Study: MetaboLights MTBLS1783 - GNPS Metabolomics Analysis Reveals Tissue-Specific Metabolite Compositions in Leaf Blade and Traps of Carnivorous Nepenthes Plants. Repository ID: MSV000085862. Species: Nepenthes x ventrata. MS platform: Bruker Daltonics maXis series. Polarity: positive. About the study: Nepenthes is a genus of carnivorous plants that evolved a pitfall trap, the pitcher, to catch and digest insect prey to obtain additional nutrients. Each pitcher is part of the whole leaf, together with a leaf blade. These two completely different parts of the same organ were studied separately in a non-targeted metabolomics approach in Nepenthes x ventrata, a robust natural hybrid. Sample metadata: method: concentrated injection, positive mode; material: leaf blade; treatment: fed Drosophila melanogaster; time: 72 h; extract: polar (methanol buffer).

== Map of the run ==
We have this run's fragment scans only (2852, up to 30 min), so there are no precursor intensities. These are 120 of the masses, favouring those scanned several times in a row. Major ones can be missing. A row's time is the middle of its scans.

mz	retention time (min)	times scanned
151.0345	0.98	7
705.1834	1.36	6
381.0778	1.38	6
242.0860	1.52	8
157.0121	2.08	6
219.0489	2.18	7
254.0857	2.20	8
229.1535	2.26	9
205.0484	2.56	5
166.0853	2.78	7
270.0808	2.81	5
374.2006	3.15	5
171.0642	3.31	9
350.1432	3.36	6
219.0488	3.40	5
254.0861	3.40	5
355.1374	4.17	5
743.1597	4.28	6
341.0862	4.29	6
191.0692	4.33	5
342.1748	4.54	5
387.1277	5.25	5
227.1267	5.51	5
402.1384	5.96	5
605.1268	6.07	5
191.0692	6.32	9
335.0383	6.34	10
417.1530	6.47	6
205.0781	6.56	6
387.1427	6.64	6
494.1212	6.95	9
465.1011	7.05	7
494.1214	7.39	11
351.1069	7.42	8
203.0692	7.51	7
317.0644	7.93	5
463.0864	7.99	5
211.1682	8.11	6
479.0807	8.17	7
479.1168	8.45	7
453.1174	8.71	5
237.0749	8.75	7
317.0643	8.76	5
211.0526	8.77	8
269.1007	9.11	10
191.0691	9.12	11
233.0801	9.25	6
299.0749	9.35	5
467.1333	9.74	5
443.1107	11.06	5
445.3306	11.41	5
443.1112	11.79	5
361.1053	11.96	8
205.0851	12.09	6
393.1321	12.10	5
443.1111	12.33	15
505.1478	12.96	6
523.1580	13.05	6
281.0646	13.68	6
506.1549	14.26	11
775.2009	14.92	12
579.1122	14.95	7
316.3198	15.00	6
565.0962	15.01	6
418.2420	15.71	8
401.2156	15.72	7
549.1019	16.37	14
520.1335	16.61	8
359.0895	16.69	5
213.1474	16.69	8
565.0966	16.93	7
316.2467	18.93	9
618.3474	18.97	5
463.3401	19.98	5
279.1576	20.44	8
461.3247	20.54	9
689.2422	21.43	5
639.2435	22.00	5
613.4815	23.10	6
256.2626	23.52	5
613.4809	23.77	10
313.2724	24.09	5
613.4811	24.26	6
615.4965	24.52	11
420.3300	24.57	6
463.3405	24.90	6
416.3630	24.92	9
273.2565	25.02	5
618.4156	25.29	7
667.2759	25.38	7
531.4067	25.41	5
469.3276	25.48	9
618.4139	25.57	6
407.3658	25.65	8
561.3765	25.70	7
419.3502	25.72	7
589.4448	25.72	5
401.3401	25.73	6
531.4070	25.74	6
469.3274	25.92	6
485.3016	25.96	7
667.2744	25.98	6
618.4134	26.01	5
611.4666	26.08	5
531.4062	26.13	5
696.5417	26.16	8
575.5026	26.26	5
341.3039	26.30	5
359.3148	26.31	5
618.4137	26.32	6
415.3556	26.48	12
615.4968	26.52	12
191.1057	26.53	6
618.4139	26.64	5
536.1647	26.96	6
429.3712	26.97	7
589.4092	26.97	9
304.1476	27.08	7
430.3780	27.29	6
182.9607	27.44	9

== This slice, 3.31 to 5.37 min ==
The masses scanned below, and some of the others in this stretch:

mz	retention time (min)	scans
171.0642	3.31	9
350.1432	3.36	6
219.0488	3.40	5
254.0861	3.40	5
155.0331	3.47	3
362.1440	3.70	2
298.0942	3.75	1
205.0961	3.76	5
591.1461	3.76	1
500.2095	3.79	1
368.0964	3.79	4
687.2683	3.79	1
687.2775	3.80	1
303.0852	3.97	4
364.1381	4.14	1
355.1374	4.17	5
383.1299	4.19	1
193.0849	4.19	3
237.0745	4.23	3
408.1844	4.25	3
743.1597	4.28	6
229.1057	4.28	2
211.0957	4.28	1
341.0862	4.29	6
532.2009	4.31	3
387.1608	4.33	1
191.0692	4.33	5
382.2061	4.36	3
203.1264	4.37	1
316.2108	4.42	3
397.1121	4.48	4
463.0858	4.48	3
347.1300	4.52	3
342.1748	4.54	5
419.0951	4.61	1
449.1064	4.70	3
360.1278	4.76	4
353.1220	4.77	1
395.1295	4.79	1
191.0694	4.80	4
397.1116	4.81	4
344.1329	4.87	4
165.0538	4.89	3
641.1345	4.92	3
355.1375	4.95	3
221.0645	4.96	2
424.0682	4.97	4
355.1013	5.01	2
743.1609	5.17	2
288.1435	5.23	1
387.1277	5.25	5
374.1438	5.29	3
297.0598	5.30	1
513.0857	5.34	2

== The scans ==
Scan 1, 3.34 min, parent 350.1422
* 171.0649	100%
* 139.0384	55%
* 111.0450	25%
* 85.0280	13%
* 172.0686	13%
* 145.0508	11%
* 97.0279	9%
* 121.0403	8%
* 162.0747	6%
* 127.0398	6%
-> Assigned product ions: 171.0649 C8H11O4+, 162.0747 C6H12NO4+, 139.0384 C7H7O3+, 97.0279 C5H5O2+, 85.0280 C4H5O2+. Likely formula C14H20O9 ([M+NH4]+, ion C14H24NO9+).
Chance of each structure for C14H20O9 [M+NH4]+: Koaburaside, COc1cc(OC2OC(CO)C(O)C(O)C2O)cc(OC)c1O, p=23%; Leonuriside A, COc1cc(O)cc(OC)c1OC1OC(CO)C(O)C(O)C1O, p=10%; COc1ccc(O)c(OC2OC(CO)C(O)C(O)C2O)c1OC, p=5%; something else, p=62%

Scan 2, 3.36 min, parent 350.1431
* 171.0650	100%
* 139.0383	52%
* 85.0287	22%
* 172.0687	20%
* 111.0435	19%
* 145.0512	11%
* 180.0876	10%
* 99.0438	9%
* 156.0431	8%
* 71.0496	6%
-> Assigned product ions: 171.0650 C8H11O4+, 139.0383 C7H7O3+, 85.0287 C4H5O2+. Likely formula C14H20O9 ([M+NH4]+, ion C14H24NO9+). Class: Organooxygen compounds.
Chance of each structure for C14H20O9 [M+NH4]+: Koaburaside, COc1cc(OC2OC(CO)C(O)C(O)C2O)cc(OC)c1O, p=23%; Leonuriside A, COc1cc(O)cc(OC)c1OC1OC(CO)C(O)C(O)C1O, p=10%; COc1ccc(O)c(OC2OC(CO)C(O)C(O)C2O)c1OC, p=5%; something else, p=62%

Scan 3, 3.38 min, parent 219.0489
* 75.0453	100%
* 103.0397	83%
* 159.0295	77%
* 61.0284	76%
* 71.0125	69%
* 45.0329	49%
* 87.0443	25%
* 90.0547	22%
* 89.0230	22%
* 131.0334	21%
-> Mass differences fit C2H4O2 to 159.0295. Peaks explained: 103.0397 C4H7O3+, 71.0125 C3H3O2+, 61.0284 C2H5O2+. Likely formula C8H10O7 ([M+H]+, ion C8H11O7+).

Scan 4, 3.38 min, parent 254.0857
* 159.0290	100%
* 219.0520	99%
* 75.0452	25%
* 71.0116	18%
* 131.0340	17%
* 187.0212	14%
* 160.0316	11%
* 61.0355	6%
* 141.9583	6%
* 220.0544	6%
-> Tentative composition C8H16NO8+. This scan alone may not settle the call.

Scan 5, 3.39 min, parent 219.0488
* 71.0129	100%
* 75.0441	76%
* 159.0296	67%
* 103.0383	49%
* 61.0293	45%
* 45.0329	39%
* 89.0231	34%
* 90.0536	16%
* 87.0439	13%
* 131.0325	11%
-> Mass differences fit C2H4O2 to 159.0296. Fragments: 103.0383 C4H7O3+, 75.0441 C3H7O2+, 71.0129 C3H3O2+, 61.0293 C2H5O2+. Likely formula C8H10O7 ([M+H]+, ion C8H11O7+).

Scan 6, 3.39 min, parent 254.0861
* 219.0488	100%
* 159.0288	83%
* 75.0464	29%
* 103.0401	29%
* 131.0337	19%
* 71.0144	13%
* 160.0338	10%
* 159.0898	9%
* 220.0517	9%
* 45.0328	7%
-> Mass differences fit H2O + NH3 to 219.0488. Tentative composition C8H16NO8+. This scan alone may not settle the call.

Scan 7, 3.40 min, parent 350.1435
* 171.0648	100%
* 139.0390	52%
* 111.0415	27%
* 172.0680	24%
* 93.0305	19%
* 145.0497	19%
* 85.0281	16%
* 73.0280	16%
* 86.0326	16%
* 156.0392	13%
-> Likely formula C14H20O9 ([M+NH4]+, ion C14H24NO9+). This scan alone may not settle the call.
Chance of each structure for C14H20O9 [M+NH4]+: Koaburaside, COc1cc(OC2OC(CO)C(O)C(O)C2O)cc(OC)c1O, p=18%; COc1ccc(O)c(OC2OC(CO)C(O)C(O)C2O)c1OC, p=5%; COc1cc(OC2OC(CO)C(O)C(O)C2O)cc(O)c1OC, p=3%; something else, p=74%

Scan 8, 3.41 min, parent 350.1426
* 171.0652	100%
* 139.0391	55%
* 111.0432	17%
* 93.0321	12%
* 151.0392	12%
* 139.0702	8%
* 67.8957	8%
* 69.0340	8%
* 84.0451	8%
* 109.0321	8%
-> Peaks explained: 171.0652 C8H11O4+, 139.0391 C7H7O3+. Likely formula C14H20O9 ([M+NH4]+, ion C14H24NO9+).
Chance of each structure for C14H20O9 [M+NH4]+: Koaburaside, COc1cc(OC2OC(CO)C(O)C(O)C2O)cc(OC)c1O, p=38%; COc1ccc(O)c(OC2OC(CO)C(O)C(O)C2O)c1OC, p=8%; COc1cc(OC2OC(CO)C(O)C(O)C2O)cc(O)c1OC, p=7%; something else, p=47%

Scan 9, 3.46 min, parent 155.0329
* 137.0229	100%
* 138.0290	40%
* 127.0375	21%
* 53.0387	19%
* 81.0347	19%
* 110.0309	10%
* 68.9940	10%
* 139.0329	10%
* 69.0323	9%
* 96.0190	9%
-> Mass differences fit H2O to 137.0229, CO to 127.0375. Assigned ions: 137.0229 C7H5O3+, 69.0323 C4H5O+, 53.0387 C4H5+. Likely formula C7H6O4 ([M+H]+, ion C7H7O4+).
Chance of each structure for C7H6O4 [M+H]+: 2,4-Dihydroxybenzoic acid, O=C(O)c1ccc(O)cc1O, p=9%; Terreic acid, CC1=C(O)C(=O)C2OC2C1=O, p=4%; neopatulin, O=C1C=C2COC(O)C=C2O1, p=4%; something else, p=83%

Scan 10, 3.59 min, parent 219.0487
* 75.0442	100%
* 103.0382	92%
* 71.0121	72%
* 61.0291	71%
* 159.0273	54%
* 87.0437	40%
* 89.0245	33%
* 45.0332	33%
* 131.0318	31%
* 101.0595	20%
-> Mass differences fit C2H4O2 to 159.0273. Fragments: 103.0382 C4H7O3+, 75.0442 C3H7O2+. Likely formula C8H10O7 ([M+H]+, ion C8H11O7+).

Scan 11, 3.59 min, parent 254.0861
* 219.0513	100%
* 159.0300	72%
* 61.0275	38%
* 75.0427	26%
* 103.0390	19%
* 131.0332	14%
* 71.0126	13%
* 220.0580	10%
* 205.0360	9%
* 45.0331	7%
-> Tentative composition C8H16NO8+. This scan alone may not settle the call.

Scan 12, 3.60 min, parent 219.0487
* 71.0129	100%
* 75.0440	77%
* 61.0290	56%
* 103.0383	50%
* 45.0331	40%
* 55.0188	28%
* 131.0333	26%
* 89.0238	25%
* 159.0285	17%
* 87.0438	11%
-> Mass differences fit C2H4O2 to 159.0285. Likely formula C8H10O7 ([M+H]+, ion C8H11O7+).

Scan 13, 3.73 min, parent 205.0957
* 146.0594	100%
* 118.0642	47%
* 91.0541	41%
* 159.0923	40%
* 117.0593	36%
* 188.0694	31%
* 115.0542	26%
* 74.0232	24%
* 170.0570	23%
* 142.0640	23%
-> Mass differences fit NH3 to 188.0694. Fragment formulas: 188.0694 C11H10NO2+, 159.0923 C10H11N2+, 146.0594 C9H8NO+, 118.0642 C8H8N+, 115.0542 C9H7+, 91.0541 C7H7+. [M+H]+ of C11H12N2O2; best candidate, uncertain: Tryptophan, NC(Cc1c[nH]c2ccccc12)C(=O)O. Class: Indoles and derivatives.
Chance of each structure for C11H12N2O2 [M+H]+: Tryptophan, NC(Cc1c[nH]c2ccccc12)C(=O)O, p=68%; something else, p=32%

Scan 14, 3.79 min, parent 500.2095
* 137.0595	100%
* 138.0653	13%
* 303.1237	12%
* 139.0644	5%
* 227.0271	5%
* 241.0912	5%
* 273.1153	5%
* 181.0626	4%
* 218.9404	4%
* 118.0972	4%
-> Fragment formulas: 303.1237 C17H19O5+, 241.0912 C8H17O8+, 137.0595 C8H9O2+. Likely formula C23H30O11 ([M+NH4]+, ion C23H34NO11+).
Chance of each structure for C23H30O11 [M+NH4]+: Hovetrichoside A, COc1cc(C(CO)C(OC2OC(CO)C(O)C(O)C2O)c2ccc(O)c(OC)c2)ccc1O, p=12%; COc1cc(C(CO)C(O)c2ccc(OC3OC(CO)C(O)C(O)C3O)c(OC)c2)ccc1O, p=11%; something else, p=77%

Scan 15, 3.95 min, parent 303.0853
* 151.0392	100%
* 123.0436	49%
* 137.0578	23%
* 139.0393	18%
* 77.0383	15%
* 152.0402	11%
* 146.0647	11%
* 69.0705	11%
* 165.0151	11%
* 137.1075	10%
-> Peaks explained: 151.0392 C8H7O3+, 139.0393 C7H7O3+, 123.0436 C7H7O2+, 77.0383 C6H5+, 69.0705 C5H9+. Likely formula C16H14O6 ([M+H]+, ion C16H15O6+).

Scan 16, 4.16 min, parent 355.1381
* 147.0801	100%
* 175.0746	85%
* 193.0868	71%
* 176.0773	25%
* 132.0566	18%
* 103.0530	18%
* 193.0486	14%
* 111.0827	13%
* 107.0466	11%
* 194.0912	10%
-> Mass differences fit C6H10O5 to 193.0868, C6H12O6 to 175.0746. Formula: undetermined. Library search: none.

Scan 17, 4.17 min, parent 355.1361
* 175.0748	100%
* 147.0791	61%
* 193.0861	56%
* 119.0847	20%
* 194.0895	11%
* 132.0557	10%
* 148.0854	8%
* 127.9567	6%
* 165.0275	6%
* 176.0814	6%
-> Mass differences fit C6H10O5 to 193.0861, C6H12O6 to 175.0748. Low-mass fragments fit 119.0847 C9H11+. Formula: undetermined. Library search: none.

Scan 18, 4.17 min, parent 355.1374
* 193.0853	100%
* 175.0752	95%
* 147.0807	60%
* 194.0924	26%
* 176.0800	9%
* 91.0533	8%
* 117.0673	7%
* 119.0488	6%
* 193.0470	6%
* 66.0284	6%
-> Mass differences fit C6H10O5 to 193.0853, C6H12O6 to 175.0752. Assigned product ions: 193.0853 C11H13O3+, 175.0752 C11H11O2+. Likely formula C17H22O8 ([M+H]+, ion C17H23O8+).
Chance of each structure for C17H22O8 [M+H]+: CC1CC(=O)c2c(O)cccc2C1OC1OC(CO)C(O)C(O)C1O, p=10%; Cc1ccc(OC2OC(CO)C(O)C(O)C2O)c2c1CC(C)OC2=O (in silico), p=3%; something else, p=87%

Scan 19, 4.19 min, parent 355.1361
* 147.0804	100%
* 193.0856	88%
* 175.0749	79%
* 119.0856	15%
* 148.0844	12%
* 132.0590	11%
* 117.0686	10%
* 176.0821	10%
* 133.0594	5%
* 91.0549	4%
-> Mass differences fit C6H10O5 to 193.0856, C6H12O6 to 175.0749. Fragments: 193.0856 C11H13O3+, 175.0749 C11H11O2+, 147.0804 C10H11O+, 119.0856 C9H11+. Likely formula C17H22O8 ([M+H]+, ion C17H23O8+).
Chance of each structure for C17H22O8 [M+H]+: CC1CC(=O)c2c(O)cccc2C1OC1OC(CO)C(O)C(O)C1O, p=10%; Cc1ccc(OC2OC(CO)C(O)C(O)C2O)c2c1CC(C)OC2=O (in silico), p=3%; something else, p=87%

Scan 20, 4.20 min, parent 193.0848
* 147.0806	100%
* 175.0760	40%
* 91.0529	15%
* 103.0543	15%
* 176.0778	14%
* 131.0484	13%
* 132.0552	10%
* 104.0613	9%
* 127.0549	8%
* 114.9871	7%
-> Mass differences fit H2O to 175.0760, CH2O2 to 147.0806. Composition C11H13O3+; not identified further. This scan alone may not settle the call.

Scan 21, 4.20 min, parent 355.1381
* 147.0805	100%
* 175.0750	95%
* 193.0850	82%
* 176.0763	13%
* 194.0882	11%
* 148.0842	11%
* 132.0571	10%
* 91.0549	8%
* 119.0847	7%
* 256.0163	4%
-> Assigned ions: 193.0850 C11H13O3+, 175.0750 C11H11O2+, 147.0805 C10H11O+, 119.0847 C9H11+, 91.0549 C7H7+. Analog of 2-Acetyl-5-hydroxy-3-methylphenyl beta-D-glucopyranoside (CC(=O)c1c(C)cc(O)cc1OC1OC(CO)C(O)C(O)C1O); mass difference +26.0157, +C2H2. So [M+H]+ of C17H22O8. Suggests C2H2 more (two carbons and a double bond). The link is tentative.

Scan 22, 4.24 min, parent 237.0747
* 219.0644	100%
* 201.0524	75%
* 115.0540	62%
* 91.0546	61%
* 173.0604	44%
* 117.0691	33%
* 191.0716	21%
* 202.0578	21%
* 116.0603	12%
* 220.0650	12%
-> Mass differences fit H2O to 219.0644, CH2O2 + H2O to 173.0604. Low-mass fragments fit 117.0691 C9H9+, 115.0540 C9H7+, 91.0546 C7H7+. Formula: undetermined. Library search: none.

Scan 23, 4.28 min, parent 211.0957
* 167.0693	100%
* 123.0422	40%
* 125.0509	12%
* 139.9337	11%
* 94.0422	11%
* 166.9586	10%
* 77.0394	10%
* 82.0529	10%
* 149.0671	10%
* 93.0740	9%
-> Fragment formulas: 167.0693 C9H11O3+, 77.0394 C6H5+. Composition C11H15O4+; not identified further. Possibly formed in the source.

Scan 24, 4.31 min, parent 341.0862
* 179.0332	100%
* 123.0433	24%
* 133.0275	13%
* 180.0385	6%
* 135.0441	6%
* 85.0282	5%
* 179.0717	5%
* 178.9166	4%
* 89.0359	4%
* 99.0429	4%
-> Assigned product ions: 179.0332 C9H7O4+, 135.0441 C8H7O2+, 133.0275 C8H5O2+, 123.0433 C7H7O2+. Tentative: Esculin (C15H16O9, [M+H]+), c1c(OC2OC(CO)C(O)C(O)C2O)c(O)cc2oc(=O)ccc12, or a close isomer. Ambiguous: Daphnetin-8-glucoside (O=c1ccc2ccc(O)c(OC3OC(CO)C(O)C(O)C3O)c2o1) fits too.

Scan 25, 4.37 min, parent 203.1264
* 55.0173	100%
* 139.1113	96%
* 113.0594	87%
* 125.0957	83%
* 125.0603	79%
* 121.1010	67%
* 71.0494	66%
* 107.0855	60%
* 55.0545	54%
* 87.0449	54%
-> Peaks explained: 139.1113 C9H15O+, 125.0957 C8H13O+, 125.0603 C7H9O2+, 121.1010 C9H13+, 113.0594 C6H9O2+, 55.0173 C3H3O+. Composition C10H19O4+; not identified further.

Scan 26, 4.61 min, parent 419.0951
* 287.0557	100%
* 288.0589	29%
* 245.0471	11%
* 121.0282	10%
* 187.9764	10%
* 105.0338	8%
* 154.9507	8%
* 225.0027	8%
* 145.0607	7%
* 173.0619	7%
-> Fragment formulas: 287.0557 C15H11O6+, 121.0282 C7H5O2+, 105.0338 C7H5O+. Composition C20H19O10+; not identified further.

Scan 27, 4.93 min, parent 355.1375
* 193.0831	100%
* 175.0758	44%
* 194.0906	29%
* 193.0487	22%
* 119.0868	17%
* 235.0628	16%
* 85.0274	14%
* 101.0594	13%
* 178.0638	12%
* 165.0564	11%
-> Mass differences fit C6H12O6 to 175.0758. Composition C17H23O8+; not identified further. This scan alone may not settle the call. Some main peaks are unassigned, so the spectrum may be mixed.

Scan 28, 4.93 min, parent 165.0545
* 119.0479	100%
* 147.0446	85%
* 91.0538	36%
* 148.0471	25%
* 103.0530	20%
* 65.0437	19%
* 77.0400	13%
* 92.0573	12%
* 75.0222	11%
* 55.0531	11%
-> Assigned product ions: 147.0446 C9H7O2+, 119.0479 C8H7O+, 91.0538 C7H7+. Composition C9H9O3+; not identified further. Class: Cinnamic acids and derivatives.

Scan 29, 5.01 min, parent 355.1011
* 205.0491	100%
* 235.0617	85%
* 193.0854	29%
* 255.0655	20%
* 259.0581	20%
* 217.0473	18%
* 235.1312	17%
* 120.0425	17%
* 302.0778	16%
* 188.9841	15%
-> Fragments: 205.0491 C11H9O4+, 193.0854 C11H13O3+. [M+H]+ of C16H18O9; best candidate, uncertain: Biflorin, Cc1cc(=O)c2c(O)c(C3OC(CO)C(O)C(O)C3O)c(O)cc2o1.
Chance of each structure for C16H18O9 [M+H]+: Biflorin, Cc1cc(=O)c2c(O)c(C3OC(CO)C(O)C(O)C3O)c(O)cc2o1, p=66%; Isobiflorin, Cc1cc(=O)c2c(O)cc(O)c(C3OC(CO)C(O)C(O)C3O)c2o1, p=7%; something else, p=27%

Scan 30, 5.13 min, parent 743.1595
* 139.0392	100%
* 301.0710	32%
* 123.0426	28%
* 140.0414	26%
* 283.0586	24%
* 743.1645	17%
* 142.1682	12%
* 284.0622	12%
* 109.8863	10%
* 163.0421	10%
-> Assigned ions: 301.0710 C16H13O6+, 163.0421 C6H11O3S+, 139.0392 C7H7O3+. Tentative composition C35H35O16S+.

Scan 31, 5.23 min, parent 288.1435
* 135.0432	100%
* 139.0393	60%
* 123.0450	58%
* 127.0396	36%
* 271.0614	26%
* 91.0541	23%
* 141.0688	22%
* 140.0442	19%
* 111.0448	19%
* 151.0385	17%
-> Peaks explained: 141.0688 C11H9+, 139.0393 C7H7O3+, 135.0432 C8H7O2+, 127.0396 C6H7O3+, 111.0448 C6H7O2+, 91.0541 C7H7+. Tentative composition C13H22NO6+.

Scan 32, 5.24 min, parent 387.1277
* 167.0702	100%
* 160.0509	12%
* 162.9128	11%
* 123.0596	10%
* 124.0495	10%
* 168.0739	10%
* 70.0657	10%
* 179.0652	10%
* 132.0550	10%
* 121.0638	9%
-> Low-mass fragments fit 132.0550 C7H6N3+, 124.0495 C5H6N3O+, 70.0657 C4H8N+. Formula candidates: C18H19N4O6+ 0.22. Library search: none.

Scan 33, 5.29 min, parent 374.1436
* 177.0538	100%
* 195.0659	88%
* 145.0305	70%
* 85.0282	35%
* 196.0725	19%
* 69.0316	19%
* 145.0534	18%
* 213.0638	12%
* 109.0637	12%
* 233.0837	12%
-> Likely formula C16H20O9 ([M+NH4]+, ion C16H24NO9+). This scan alone may not settle the call.
Chance of each structure for C16H20O9 [M+NH4]+: Feruloyl Hexoside, COc1cc(C=CC(=O)OC2OC(CO)C(O)C(O)C2O)ccc1O, p=12%; something else, p=88%

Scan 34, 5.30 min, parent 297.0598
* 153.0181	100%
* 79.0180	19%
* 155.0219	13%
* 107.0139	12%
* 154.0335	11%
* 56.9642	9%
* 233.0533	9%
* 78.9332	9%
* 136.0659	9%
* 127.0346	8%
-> Likely formula C13H12O8 ([M+H]+, ion C13H13O8+). This scan alone may not settle the call.

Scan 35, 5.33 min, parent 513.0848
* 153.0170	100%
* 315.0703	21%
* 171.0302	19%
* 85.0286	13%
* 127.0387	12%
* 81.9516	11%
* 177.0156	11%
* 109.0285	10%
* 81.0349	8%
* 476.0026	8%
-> Assigned product ions: 315.0703 C13H15O9+, 153.0170 C7H5O4+, 127.0387 C6H7O3+, 109.0285 C6H5O2+, 85.0286 C4H5O2+. Tentative composition C21H21O15+.

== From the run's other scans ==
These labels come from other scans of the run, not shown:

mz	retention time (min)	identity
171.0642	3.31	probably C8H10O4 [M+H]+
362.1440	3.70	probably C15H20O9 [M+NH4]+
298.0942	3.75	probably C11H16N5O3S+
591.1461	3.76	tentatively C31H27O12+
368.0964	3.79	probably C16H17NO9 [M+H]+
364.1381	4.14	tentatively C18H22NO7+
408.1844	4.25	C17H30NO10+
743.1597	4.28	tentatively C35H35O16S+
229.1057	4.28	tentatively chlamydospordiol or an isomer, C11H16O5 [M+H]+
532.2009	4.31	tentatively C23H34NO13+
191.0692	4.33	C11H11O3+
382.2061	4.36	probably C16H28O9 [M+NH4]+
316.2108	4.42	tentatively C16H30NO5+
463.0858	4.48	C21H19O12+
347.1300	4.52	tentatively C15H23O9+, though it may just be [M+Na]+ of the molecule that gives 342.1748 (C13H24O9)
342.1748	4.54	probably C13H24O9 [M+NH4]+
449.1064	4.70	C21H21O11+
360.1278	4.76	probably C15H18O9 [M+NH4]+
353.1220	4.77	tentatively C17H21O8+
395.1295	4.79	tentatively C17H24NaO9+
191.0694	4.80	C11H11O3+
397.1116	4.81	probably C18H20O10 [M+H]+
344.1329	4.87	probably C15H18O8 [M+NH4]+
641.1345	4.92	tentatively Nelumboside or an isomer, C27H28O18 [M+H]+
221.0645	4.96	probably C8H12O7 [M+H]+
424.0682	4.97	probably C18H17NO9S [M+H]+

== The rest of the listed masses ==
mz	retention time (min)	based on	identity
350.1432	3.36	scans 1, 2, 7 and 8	probably C14H20O9 [M+NH4]+
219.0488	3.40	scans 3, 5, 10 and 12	probably C8H10O7 [M+H]+
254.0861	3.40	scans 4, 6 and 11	tentatively C8H16NO8+
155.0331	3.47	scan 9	probably C7H6O4 [M+H]+
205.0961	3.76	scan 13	tentatively Tryptophan, C11H12N2O2 [M+H]+
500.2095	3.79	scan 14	probably C23H30O11 [M+NH4]+
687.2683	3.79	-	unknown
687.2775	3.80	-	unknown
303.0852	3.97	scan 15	probably C16H14O6 [M+H]+
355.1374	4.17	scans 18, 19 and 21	probably C17H22O8 [M+H]+
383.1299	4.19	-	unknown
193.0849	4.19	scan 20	probably C11H13O3+
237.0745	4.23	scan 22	unknown
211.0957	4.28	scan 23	C11H15O4+
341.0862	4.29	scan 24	tentatively Esculin or an isomer, C15H16O9 [M+H]+
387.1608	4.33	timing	probably [M+Na]+ of the molecule that gives 382.2061 (C16H28O9)
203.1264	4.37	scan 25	C10H19O4+
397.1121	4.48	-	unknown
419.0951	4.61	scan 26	C20H19O10+
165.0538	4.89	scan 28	C9H9O3+
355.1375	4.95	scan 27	probably C17H23O8+ (the spectrum may be mixed)
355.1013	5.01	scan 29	tentatively Biflorin, C16H18O9 [M+H]+
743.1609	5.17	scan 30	tentatively C35H35O16S+
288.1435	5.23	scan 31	tentatively C13H22NO6+
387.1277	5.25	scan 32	unknown
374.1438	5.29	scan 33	probably C16H20O9 [M+NH4]+
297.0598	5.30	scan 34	probably C13H12O8 [M+H]+
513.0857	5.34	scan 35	tentatively C21H21O15+

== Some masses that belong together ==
- At 4.36 min, 2 masses probably come from one molecule, C16H28O9: 382.2061 [M+NH4]+ and 387.1608 [M+Na]+.